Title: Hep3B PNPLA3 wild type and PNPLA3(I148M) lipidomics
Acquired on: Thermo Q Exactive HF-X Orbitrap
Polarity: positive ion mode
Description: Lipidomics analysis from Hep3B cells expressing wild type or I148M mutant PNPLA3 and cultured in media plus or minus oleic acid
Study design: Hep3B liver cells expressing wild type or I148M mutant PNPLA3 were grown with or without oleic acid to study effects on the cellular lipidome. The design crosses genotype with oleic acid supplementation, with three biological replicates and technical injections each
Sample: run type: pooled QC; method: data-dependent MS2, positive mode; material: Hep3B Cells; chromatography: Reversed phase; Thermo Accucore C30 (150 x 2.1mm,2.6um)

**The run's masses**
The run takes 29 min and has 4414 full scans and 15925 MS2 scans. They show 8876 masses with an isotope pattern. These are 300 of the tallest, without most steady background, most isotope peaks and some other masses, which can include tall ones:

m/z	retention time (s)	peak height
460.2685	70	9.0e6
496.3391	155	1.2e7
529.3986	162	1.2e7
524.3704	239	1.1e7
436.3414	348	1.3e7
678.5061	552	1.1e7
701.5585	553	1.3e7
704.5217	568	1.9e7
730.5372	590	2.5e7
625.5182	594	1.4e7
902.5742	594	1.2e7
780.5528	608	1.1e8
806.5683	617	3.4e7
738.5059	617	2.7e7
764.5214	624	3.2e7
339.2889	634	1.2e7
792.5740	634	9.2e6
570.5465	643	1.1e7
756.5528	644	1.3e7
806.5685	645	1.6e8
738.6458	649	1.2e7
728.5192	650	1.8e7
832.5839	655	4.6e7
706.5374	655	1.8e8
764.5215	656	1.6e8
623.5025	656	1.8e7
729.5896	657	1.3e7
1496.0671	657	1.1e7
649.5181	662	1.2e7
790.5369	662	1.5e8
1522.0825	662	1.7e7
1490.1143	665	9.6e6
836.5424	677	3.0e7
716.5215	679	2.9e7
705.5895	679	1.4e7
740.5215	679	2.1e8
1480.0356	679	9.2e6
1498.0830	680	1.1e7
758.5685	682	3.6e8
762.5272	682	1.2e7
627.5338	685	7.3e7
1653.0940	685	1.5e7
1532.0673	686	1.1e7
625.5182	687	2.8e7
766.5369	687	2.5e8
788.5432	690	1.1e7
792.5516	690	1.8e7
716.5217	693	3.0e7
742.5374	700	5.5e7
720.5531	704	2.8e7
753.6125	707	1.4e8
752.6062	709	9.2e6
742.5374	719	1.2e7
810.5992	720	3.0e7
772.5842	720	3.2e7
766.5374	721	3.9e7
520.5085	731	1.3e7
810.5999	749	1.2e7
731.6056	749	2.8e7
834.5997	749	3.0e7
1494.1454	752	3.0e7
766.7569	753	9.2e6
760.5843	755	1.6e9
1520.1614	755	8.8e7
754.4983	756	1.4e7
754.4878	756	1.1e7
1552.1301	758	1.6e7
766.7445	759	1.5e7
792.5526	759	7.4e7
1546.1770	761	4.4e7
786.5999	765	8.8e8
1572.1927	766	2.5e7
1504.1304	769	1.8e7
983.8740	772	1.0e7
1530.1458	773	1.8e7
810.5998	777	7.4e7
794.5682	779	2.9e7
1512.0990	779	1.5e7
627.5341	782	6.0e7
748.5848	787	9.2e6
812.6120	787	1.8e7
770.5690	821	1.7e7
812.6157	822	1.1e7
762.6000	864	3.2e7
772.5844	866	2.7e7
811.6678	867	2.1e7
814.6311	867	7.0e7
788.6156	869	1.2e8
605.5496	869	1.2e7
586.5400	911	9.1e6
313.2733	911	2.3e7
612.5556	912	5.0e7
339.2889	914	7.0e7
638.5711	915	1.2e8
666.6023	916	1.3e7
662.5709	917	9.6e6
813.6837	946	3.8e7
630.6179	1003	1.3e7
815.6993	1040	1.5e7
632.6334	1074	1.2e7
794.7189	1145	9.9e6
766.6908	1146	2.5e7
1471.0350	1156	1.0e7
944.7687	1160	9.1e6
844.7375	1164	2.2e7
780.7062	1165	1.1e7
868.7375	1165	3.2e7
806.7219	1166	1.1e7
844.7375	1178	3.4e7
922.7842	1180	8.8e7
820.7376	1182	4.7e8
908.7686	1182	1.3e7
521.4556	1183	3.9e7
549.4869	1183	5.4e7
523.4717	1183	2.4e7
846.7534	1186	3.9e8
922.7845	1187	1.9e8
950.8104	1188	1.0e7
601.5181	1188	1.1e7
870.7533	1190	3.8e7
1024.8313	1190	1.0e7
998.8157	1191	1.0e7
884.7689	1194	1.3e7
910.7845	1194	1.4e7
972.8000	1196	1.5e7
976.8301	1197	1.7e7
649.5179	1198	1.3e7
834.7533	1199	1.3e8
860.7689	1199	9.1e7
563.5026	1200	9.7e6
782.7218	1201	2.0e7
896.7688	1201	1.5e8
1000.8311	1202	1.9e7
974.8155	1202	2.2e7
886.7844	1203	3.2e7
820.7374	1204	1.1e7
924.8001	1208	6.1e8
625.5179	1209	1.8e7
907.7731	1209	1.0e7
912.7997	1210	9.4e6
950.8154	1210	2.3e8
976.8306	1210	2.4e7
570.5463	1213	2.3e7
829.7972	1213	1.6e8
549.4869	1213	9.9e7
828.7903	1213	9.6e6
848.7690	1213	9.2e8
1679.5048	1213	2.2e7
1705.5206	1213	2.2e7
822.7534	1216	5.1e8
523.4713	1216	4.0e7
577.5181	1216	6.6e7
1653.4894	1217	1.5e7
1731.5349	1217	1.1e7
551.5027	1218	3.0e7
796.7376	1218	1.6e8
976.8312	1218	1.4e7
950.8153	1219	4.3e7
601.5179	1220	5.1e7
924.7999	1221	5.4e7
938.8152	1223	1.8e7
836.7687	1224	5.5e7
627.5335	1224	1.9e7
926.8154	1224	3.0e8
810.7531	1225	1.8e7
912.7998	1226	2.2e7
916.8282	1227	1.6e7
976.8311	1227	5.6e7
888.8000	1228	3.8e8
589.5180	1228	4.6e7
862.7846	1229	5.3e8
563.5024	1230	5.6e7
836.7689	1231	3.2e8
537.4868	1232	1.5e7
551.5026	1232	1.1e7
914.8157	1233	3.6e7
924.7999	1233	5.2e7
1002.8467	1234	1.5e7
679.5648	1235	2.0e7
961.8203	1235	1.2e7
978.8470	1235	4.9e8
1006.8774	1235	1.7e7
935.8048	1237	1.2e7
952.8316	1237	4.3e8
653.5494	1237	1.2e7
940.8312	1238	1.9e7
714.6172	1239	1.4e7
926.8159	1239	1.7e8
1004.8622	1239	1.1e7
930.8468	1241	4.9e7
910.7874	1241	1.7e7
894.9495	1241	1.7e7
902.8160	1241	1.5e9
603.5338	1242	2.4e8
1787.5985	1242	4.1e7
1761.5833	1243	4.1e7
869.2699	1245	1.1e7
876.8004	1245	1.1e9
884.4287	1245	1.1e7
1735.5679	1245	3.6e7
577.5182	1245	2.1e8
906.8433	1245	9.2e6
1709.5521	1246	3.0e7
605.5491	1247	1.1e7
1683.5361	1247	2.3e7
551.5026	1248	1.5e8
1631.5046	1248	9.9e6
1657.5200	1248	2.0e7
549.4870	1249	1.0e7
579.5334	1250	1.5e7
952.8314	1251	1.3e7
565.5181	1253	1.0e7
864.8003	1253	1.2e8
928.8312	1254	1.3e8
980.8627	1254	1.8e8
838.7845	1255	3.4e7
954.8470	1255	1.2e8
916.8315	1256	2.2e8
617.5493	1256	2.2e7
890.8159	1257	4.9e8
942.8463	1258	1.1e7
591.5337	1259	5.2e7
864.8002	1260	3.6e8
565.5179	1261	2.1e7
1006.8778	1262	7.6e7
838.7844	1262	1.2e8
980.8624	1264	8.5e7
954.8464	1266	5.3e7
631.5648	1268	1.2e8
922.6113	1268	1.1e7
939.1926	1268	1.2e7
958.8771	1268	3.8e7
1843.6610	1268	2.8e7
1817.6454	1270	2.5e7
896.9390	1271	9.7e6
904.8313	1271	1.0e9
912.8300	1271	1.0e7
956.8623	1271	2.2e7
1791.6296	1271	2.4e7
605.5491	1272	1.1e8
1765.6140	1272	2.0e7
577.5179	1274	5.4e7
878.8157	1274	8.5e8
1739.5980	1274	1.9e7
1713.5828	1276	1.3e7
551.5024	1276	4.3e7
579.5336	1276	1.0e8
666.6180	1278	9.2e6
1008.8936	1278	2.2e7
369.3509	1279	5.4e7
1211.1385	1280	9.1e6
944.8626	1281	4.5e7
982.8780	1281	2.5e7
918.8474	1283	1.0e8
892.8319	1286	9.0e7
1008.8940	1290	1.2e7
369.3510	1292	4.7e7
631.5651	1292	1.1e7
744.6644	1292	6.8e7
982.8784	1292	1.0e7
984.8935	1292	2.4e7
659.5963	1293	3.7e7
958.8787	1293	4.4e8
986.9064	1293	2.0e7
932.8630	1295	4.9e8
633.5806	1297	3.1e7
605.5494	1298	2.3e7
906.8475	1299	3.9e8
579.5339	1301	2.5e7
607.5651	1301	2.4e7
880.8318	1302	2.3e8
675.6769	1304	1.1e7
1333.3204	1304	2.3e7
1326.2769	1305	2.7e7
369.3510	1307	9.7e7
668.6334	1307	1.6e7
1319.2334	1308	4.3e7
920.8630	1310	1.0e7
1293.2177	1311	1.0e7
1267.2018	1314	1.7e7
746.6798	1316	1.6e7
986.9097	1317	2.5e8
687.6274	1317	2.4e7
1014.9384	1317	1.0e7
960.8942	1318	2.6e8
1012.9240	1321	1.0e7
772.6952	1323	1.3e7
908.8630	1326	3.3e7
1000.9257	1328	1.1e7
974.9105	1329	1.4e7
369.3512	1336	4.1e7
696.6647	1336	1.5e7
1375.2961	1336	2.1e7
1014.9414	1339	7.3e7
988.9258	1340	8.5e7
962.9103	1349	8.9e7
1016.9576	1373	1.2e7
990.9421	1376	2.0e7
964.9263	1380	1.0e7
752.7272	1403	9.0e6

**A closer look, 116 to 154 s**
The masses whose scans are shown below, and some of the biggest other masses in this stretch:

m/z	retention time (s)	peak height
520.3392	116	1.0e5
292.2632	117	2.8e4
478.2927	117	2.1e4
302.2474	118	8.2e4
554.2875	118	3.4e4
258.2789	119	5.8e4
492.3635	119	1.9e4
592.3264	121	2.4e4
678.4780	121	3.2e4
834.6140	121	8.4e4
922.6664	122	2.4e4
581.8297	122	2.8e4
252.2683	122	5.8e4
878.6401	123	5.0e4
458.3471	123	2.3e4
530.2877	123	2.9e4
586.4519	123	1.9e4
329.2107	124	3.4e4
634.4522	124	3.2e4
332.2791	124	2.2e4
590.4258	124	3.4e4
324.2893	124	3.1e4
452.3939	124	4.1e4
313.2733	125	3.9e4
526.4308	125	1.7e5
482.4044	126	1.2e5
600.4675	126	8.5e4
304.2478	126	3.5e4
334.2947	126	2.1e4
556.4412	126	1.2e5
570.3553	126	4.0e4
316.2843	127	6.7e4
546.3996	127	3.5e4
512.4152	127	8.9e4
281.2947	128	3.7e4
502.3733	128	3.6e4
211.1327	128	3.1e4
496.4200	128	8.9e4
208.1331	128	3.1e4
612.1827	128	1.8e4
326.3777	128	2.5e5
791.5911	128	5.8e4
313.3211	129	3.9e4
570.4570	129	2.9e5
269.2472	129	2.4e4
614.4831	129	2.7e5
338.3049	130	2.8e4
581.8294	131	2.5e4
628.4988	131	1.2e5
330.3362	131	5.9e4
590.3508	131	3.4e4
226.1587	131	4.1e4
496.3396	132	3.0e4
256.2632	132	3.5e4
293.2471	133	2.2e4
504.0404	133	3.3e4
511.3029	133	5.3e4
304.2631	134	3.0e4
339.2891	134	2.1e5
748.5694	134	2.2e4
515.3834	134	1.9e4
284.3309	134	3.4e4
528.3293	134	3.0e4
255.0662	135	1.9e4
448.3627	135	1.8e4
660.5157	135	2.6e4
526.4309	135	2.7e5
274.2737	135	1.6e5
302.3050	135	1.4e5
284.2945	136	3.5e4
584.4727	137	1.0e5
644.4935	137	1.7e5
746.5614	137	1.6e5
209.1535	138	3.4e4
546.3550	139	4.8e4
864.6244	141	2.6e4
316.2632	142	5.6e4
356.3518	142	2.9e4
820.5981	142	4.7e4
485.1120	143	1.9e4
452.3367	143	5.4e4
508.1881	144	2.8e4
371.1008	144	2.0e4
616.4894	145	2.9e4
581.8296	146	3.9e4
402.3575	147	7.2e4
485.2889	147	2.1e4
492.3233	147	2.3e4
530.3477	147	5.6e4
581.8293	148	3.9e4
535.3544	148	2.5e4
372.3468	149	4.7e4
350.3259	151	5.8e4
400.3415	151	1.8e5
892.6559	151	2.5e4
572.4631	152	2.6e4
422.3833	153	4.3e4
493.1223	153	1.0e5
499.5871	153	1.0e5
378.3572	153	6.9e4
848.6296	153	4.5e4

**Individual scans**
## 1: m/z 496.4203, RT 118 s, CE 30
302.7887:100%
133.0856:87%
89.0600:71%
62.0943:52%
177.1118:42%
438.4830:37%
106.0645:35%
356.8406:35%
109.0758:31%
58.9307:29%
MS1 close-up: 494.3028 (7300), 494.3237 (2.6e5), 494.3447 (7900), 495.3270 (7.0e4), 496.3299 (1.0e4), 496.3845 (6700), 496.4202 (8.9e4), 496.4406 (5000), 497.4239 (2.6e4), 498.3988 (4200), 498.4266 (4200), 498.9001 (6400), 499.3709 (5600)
Ion formula probably C26H58NO7+. The call may need more than this one scan. Much of the strong signal is not assigned to this ion.

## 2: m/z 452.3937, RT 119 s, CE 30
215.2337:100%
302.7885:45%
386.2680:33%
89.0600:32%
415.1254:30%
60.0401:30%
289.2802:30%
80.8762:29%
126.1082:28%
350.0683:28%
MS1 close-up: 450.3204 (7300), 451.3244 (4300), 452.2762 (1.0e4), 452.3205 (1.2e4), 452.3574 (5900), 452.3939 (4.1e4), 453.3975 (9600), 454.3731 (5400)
No confident formula. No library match.

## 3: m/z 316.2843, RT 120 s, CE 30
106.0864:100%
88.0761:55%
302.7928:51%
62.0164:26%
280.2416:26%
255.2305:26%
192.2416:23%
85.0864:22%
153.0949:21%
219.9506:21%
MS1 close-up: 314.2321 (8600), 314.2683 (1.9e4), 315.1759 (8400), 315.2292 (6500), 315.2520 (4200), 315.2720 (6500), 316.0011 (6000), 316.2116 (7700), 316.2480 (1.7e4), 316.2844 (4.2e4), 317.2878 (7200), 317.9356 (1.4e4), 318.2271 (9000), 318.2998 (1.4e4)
Ion formula probably C18H38NO3+.

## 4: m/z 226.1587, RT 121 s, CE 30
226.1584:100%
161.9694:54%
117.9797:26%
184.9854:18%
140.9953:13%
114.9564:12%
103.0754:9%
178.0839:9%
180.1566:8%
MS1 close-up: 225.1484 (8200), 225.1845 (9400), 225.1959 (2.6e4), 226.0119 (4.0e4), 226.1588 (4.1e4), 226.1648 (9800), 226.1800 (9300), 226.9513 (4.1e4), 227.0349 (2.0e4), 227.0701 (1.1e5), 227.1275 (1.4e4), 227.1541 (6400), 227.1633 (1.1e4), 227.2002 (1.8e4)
Likely inorganic or metal-containing ion. The spectrum may be mixed.

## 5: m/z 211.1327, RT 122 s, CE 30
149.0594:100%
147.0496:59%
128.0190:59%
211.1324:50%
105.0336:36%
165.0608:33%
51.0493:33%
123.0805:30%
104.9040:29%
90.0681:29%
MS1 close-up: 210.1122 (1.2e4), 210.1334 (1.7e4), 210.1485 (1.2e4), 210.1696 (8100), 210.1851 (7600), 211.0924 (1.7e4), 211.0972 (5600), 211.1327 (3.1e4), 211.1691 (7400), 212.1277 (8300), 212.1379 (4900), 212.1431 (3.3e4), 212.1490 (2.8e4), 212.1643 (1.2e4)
Ion formula probably C12H19O3+. The spectrum may be mixed.

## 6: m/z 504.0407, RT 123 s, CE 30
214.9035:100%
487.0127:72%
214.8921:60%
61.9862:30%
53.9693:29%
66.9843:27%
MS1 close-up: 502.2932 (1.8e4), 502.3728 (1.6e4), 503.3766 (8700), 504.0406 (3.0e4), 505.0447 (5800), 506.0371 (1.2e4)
Likely inorganic or metal-containing ion.

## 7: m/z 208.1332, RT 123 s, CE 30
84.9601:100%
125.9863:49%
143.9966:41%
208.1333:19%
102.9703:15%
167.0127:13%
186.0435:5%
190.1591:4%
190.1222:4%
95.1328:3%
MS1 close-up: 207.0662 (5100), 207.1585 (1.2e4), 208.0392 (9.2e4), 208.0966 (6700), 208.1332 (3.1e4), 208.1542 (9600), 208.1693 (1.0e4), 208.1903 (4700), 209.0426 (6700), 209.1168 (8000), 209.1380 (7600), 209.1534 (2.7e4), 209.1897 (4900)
Ion formula probably C12H18NO2+. The call may need more than this one scan. Much of the strong signal is not assigned to this ion. The spectrum may be mixed.

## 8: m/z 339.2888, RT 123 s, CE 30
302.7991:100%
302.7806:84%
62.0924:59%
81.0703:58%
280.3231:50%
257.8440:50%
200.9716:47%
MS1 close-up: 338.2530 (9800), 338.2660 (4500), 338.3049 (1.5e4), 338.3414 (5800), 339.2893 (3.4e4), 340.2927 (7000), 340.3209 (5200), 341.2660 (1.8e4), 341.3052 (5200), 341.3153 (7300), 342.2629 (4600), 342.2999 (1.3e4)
Composition C21H39O3+; not identified further. A better scan would help confirm this. Much of the strong signal is not assigned to this ion.

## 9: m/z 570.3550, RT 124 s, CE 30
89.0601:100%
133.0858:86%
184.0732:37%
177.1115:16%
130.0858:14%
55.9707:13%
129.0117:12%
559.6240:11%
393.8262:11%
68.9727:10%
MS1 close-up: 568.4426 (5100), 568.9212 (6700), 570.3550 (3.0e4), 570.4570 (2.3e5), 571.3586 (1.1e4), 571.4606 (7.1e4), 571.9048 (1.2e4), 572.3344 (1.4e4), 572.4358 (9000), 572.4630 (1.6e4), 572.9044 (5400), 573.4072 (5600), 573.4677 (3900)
Ion formula probably C30H53NO7P+. The spectrum may be mixed.
Peaks:
- 130.0858 C6H12NO2+
- 184.0732 C5H15NO4P+

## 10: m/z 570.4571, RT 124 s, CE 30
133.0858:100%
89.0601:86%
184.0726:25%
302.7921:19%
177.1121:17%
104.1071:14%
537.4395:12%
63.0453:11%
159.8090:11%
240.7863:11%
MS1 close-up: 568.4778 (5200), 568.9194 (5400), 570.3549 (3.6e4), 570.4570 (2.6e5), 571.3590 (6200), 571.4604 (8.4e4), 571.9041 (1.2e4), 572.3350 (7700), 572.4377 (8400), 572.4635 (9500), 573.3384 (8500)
C29H64NO9+; most likely C29H60O9 as [M+NH4]+. No structure assigned. Class: Organooxygen compounds. A better scan would help confirm this.
Ranked candidates for C29H60O9 [M+NH4]+:
- 0.23 CCCCCCCCCCCC(C)OCCOCCOCCOCCOCCOCCOCCOCCO
- 0.13 CCCCCCCCCCCCCOCCOCCOCCOCCOCCOCCOCCOCCO
- 0.03 CCCCCCCCCCC(CC)OCCOCCOCCOCCOCCOCCOCCOCCO (in silico)
- 0.03 CCCCCCC(CCCCCC)OCCOCCOCCOCCOCCOCCOCCOCCO (in silico)
- 0.58 something else
Peaks:
- 89.0601 C4H9O2+
- 133.0858 C6H13O3+
- 177.1121 C8H17O4+

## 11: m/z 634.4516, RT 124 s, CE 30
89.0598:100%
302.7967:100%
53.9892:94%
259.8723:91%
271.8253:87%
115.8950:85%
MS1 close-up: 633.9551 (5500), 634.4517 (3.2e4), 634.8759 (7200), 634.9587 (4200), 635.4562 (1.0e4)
[M+NH4]+ of C33H60O10; best candidate, uncertain: Nonoxynol-9, CCCCCCCCCc1ccc(OCCOCCOCCOCCOCCOCCOCCOCCOCCO)cc1. Much of the strong signal is not assigned to this ion.

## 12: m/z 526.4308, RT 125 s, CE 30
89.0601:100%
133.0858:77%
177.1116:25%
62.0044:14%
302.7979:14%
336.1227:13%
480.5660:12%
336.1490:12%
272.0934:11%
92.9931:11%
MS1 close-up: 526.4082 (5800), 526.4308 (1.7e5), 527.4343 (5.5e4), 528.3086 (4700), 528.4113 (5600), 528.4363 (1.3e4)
Ion formula probably C27H60NO8+. The call may need more than this one scan.
Ranked candidates for C27H56O8 [M+NH4]+:
- 0.13 CCCCCCCCCCCCCOCCOCCOCCOCCOCCOCCOCCO
- 0.10 CC(C)CCCCCCCCCCOCCOCCOCCOCCOCCOCCOCCO
- 0.77 something else

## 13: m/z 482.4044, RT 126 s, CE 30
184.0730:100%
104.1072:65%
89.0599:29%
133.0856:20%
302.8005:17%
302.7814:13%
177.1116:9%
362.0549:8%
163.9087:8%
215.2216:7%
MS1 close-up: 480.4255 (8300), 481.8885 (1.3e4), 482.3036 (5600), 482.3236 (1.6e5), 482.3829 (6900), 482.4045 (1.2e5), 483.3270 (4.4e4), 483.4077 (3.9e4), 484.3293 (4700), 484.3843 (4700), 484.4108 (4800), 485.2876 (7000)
No confident formula. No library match. The spectrum may be mixed.

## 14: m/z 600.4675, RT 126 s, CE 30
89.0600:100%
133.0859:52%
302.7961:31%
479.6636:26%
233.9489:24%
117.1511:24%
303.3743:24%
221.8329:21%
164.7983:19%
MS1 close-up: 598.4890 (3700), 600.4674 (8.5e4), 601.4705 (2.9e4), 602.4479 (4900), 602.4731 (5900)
[M+NH4]+ of C30H62O10; a weak lead is Polidocanol, CCCCCCCCCCCCOCCOCCOCCOCCOCCOCCOCCOCCOCCO or something close to it. Much of the strong signal is not assigned to this ion.

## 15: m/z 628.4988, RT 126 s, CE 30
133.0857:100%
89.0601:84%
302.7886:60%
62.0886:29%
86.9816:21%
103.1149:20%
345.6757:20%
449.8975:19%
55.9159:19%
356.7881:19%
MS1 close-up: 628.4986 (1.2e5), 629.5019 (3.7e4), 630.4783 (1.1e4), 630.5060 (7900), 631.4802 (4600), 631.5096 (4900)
C32H70NO10+; most likely C32H66O10 as [M+NH4]+. No structure assigned. Much of the strong signal is not assigned to this ion.

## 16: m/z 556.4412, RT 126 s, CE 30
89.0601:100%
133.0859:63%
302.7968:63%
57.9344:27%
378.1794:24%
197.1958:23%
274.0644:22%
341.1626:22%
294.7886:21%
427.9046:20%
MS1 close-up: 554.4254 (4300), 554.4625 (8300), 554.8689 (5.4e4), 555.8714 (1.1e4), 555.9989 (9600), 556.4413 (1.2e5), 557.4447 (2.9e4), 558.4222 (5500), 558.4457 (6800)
C28H62NO9+; most likely C28H58O9 as [M+NH4]+. No structure assigned. Much of the strong signal is not assigned to this ion.

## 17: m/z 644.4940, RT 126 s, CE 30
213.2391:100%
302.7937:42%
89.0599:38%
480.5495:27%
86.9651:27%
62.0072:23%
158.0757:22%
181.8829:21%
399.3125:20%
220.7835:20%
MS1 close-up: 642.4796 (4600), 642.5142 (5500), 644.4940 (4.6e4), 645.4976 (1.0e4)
Ion formula probably C32H70NO11+. A better scan would help confirm this. Much of the strong signal is not assigned to this ion.

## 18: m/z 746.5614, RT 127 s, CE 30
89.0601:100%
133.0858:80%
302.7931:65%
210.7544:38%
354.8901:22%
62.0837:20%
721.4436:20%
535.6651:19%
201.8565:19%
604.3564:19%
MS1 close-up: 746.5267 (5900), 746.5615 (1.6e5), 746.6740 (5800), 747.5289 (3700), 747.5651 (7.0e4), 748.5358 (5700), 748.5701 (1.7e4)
No confident formula. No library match.

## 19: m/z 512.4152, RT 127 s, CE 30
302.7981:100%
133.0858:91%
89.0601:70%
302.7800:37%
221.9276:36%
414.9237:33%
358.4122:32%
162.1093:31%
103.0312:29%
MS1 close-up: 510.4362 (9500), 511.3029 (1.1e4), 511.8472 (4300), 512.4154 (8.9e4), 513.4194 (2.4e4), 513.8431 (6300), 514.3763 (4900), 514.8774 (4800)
Ion formula probably C26H58NO8+. Much of the strong signal is not assigned to this ion.

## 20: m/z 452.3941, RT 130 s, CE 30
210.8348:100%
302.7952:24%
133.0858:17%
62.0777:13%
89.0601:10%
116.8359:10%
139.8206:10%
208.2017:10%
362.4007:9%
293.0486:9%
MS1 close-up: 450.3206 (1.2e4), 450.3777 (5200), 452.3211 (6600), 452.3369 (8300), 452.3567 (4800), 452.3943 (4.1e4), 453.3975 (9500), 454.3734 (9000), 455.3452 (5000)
No confident formula. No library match.

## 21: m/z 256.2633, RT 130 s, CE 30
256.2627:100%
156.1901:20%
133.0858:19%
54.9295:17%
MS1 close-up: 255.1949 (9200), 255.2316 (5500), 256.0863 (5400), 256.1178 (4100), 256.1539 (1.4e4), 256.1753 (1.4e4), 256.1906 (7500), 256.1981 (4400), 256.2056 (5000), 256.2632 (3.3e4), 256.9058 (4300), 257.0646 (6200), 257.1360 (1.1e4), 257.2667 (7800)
Ion formula probably C16H34NO+. This ion alone may not settle the call. The spectrum may be mixed.

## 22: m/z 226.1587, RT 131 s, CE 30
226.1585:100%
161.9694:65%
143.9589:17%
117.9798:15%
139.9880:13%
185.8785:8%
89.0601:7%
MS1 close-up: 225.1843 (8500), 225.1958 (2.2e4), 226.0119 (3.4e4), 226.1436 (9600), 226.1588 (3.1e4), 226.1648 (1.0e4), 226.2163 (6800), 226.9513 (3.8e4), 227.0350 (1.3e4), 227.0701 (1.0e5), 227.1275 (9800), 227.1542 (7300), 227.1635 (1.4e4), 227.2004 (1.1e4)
Likely inorganic or metal-containing ion. The spectrum may be mixed.

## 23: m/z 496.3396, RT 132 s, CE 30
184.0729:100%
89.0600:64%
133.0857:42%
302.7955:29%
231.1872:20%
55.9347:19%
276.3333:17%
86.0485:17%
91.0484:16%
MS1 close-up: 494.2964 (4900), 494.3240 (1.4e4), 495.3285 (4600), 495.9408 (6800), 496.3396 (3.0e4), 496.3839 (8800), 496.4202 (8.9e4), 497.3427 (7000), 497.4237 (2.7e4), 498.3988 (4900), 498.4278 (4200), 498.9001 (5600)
Ion formula probably C24H51NO7P+. The spectrum may be mixed.
Peaks:
- 184.0729 C5H15NO4P+

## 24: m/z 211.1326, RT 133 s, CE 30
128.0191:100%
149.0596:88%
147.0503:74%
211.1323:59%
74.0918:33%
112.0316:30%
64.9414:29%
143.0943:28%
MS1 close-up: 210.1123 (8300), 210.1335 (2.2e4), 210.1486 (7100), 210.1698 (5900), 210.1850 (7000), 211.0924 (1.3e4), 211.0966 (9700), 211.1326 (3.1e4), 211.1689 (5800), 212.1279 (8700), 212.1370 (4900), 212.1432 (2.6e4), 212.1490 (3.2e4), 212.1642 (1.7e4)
Ion formula probably C12H19O3+. The call may need more than this one scan. Much of the strong signal is not assigned to this ion. The spectrum may be mixed.

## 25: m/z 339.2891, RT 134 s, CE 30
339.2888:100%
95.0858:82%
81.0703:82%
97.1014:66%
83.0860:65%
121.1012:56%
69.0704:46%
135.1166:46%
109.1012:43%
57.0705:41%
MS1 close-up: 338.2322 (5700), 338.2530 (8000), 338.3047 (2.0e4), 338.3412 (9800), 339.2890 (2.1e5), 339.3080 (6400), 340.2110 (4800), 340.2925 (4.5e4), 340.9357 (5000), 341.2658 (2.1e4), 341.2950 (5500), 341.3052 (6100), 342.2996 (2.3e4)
Composition C21H39O3+; not identified further.
Peaks:
- 57.0705 C4H9+
- 69.0704 C5H9+
- 81.0703 C6H9+
- 83.0860 C6H11+
- 95.0858 C7H11+
- 97.1014 C7H13+
- 109.1012 C8H13+
- 121.1012 C9H13+
- 135.1166 C10H15+
- 339.2888 C21H39O3+ precursor

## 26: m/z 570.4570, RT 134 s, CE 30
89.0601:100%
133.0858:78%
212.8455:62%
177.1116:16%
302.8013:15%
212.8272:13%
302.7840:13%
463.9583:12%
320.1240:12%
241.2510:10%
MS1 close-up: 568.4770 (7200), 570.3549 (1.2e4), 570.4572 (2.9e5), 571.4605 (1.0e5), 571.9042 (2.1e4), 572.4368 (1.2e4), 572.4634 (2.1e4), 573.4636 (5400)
Ion formula probably C29H64NO9+. The call may need more than this one scan.
Peaks:
- 89.0601 C4H9O2+
- 133.0858 C6H13O3+
- 177.1116 C8H17O4+

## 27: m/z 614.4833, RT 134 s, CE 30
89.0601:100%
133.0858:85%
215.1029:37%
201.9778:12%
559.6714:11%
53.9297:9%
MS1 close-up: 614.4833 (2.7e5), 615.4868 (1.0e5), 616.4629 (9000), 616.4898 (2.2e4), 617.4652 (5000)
Ion formula probably C31H68NO10+.
Ranked candidates for C31H64O10 [M+NH4]+:
- 0.16 CCCCCCCCCCCCCOCCOCCOCCOCCOCCOCCOCCOCCOCCO
- 0.84 something else
Peaks:
- 89.0601 C4H9O2+
- 133.0858 C6H13O3+

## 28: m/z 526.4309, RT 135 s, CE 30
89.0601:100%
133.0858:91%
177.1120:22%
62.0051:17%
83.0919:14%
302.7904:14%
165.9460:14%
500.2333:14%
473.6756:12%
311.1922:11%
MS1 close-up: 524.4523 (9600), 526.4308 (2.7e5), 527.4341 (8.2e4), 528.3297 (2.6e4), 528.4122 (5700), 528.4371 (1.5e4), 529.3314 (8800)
Ion formula probably C27H60NO8+.

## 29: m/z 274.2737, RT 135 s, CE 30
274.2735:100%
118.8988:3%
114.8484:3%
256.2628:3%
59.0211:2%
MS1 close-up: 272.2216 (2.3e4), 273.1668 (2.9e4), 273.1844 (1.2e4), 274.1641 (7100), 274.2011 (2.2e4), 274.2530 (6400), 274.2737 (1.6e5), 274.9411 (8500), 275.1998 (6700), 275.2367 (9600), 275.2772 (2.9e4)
Ion formula probably C16H36NO2+.

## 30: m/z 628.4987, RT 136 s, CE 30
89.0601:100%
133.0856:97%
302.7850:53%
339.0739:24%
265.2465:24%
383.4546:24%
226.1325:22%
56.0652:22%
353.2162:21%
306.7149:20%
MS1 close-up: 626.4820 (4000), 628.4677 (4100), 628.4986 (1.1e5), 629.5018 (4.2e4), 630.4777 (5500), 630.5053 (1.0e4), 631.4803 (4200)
Ion formula probably C32H70NO10+. A better scan would help confirm this.

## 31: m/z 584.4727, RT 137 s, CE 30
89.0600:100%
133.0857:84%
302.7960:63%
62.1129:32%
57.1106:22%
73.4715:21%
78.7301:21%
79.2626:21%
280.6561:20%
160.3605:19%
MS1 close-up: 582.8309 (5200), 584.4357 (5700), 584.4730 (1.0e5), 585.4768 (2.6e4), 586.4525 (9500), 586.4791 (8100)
C30H66NO9+; most likely C30H62O9 as [M+NH4]+. No structure assigned. Much of the strong signal is not assigned to this ion.

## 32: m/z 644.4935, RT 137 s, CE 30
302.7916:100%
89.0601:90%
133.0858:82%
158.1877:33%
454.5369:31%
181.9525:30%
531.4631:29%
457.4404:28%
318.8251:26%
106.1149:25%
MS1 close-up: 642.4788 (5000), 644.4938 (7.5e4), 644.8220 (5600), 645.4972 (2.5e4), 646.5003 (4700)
Ion formula probably C32H70NO11+.

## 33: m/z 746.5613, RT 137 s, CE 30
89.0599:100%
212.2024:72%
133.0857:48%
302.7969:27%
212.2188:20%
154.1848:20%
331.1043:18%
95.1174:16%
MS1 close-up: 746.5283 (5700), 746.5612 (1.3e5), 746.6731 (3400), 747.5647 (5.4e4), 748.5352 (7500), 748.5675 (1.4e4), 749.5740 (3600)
Ion formula probably C37H80NO13+.

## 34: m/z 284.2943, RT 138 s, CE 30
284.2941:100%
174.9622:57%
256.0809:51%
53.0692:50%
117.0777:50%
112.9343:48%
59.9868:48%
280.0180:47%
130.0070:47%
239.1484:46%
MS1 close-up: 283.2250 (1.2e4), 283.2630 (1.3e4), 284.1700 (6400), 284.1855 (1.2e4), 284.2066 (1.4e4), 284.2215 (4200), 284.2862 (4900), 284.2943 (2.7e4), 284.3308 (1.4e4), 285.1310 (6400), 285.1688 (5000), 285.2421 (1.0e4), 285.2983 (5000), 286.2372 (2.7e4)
Ion formula probably C18H38NO+. Much of the strong signal is not assigned to this ion. The spectrum may be mixed.

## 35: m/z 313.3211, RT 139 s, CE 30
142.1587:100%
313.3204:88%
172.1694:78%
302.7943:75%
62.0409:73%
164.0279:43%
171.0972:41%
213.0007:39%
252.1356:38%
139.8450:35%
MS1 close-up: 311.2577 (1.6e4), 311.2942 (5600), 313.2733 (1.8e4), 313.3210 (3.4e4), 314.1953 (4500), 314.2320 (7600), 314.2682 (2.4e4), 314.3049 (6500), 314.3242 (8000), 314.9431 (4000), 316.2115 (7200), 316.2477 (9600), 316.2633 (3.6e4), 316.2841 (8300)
Ion formula probably C19H41N2O+. The call may need more than this one scan. Much of the strong signal is not assigned to this ion.

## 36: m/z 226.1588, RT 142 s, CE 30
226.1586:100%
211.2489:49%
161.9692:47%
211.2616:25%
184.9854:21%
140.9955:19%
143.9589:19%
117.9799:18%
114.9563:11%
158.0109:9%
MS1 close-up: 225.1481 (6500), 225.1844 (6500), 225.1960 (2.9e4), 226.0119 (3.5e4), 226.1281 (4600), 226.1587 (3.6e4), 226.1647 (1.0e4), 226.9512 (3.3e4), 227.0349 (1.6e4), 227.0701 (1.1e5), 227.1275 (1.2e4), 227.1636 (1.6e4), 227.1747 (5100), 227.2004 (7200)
Likely inorganic or metal-containing ion. A better scan would help confirm this. The spectrum may be mixed.

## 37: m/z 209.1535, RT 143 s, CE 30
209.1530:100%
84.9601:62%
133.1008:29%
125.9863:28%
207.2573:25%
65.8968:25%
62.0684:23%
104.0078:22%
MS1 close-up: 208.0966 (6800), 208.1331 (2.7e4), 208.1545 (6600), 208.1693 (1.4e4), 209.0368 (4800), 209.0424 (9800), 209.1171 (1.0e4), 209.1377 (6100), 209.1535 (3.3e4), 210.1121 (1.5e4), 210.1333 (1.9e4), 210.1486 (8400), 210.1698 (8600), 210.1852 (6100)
Ion formula probably C13H21O2+. The call may need more than this one scan. Much of the strong signal is not assigned to this ion.

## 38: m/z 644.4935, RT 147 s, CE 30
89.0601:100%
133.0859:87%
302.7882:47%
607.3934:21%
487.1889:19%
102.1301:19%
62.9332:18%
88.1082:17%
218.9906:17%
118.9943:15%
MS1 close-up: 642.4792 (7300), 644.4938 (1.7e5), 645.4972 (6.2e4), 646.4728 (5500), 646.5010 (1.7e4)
C32H70NO11+; most likely C32H66O11 as [M+NH4]+. No structure assigned.

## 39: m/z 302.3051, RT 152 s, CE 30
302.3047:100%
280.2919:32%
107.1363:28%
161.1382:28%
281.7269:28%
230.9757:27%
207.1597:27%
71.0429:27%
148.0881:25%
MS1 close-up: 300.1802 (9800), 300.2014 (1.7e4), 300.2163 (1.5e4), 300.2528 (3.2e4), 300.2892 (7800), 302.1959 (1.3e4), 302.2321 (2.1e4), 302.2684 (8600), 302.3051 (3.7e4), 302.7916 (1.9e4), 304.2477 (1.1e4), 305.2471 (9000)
Ion formula probably C18H40NO2+. The spectrum may be mixed.

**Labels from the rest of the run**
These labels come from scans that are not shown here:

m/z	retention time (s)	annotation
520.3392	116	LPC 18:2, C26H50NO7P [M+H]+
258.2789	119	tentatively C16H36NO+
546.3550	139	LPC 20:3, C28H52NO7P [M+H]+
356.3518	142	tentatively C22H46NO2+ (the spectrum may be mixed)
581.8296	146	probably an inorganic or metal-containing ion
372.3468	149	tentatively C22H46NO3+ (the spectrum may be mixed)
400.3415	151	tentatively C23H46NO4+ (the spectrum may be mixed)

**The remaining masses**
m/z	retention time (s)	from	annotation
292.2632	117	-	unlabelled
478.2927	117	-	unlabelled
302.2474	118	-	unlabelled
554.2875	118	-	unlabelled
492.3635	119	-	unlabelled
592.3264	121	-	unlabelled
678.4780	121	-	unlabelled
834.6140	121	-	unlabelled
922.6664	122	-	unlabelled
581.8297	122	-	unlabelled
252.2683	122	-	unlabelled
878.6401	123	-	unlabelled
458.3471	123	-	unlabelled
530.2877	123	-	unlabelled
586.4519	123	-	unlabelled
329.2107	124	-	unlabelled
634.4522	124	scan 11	tentatively Nonoxynol-9, C33H60O10 [M+NH4]+ (the spectrum may be mixed), usually a lab contaminant
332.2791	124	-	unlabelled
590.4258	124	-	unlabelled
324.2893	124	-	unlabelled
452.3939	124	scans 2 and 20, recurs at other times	unlabelled (perhaps background, or a peak's tail)
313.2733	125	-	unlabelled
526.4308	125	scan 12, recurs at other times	tentatively C27H60NO8+ (perhaps background, or a peak's tail)
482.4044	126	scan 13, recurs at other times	unlabelled (perhaps background, or a peak's tail)
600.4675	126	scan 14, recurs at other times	tentatively Polidocanol or an isomer, C30H62O10 [M+NH4]+ (the spectrum may be mixed), usually a lab contaminant (perhaps background, or a peak's tail)
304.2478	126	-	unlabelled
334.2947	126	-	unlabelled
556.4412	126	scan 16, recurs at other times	probably C28H58O9 [M+NH4]+ (the spectrum may be mixed) (perhaps background, or a peak's tail)
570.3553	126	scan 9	tentatively C30H53NO7P+ (the spectrum may be mixed)
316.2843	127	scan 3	tentatively C18H38NO3+
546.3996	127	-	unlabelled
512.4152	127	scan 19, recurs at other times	tentatively C26H58NO8+ (the spectrum may be mixed) (perhaps background, or a peak's tail)
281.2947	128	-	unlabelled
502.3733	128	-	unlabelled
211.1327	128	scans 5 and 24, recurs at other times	tentatively C12H19O3+ (the spectrum may be mixed) (perhaps background, or a peak's tail)
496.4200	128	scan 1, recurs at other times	tentatively C26H58NO7+ (the spectrum may be mixed) (perhaps background, or a peak's tail)
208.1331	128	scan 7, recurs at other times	tentatively C12H18NO2+ (the spectrum may be mixed) (perhaps background, or a peak's tail)
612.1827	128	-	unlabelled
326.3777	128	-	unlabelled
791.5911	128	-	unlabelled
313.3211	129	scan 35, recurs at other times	tentatively C19H41N2O+ (the spectrum may be mixed) (perhaps background, or a peak's tail)
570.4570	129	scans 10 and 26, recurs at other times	probably C29H60O9 [M+NH4]+ (perhaps background, or a peak's tail)
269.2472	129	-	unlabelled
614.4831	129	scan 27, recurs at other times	tentatively C31H68NO10+ (perhaps background, or a peak's tail)
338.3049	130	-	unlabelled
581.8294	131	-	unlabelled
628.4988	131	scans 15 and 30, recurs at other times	probably C32H66O10 [M+NH4]+ (the spectrum may be mixed) (perhaps background, or a peak's tail)
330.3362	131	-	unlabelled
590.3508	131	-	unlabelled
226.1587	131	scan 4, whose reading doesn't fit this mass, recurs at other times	unlabelled (perhaps background, or a peak's tail)
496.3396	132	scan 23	tentatively C24H51NO7P+ (the spectrum may be mixed)
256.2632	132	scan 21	tentatively C16H34NO+ (the spectrum may be mixed)
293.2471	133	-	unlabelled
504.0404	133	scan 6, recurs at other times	probably an inorganic or metal-containing ion (perhaps background, or a peak's tail)
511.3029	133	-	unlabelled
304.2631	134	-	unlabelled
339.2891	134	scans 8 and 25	probably C21H39O3+ (the spectrum may be mixed)
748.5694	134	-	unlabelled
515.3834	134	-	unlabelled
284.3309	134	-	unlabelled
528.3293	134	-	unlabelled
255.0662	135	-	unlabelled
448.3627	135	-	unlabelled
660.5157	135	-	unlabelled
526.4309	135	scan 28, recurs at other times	tentatively C27H60NO8+ (perhaps background, or a peak's tail)
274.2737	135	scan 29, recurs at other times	tentatively C16H36NO2+ (perhaps background, or a peak's tail)
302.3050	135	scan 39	tentatively C18H40NO2+ (the spectrum may be mixed)
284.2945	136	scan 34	tentatively C18H38NO+ (the spectrum may be mixed)
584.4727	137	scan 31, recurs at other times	probably C30H62O9 [M+NH4]+ (the spectrum may be mixed) (perhaps background, or a peak's tail)
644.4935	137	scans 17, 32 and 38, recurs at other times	probably C32H66O11 [M+NH4]+ (perhaps background, or a peak's tail)
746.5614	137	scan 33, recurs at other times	tentatively C37H80NO13+ (perhaps background, or a peak's tail)
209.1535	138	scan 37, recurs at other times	tentatively C13H21O2+ (the spectrum may be mixed) (perhaps background, or a peak's tail)
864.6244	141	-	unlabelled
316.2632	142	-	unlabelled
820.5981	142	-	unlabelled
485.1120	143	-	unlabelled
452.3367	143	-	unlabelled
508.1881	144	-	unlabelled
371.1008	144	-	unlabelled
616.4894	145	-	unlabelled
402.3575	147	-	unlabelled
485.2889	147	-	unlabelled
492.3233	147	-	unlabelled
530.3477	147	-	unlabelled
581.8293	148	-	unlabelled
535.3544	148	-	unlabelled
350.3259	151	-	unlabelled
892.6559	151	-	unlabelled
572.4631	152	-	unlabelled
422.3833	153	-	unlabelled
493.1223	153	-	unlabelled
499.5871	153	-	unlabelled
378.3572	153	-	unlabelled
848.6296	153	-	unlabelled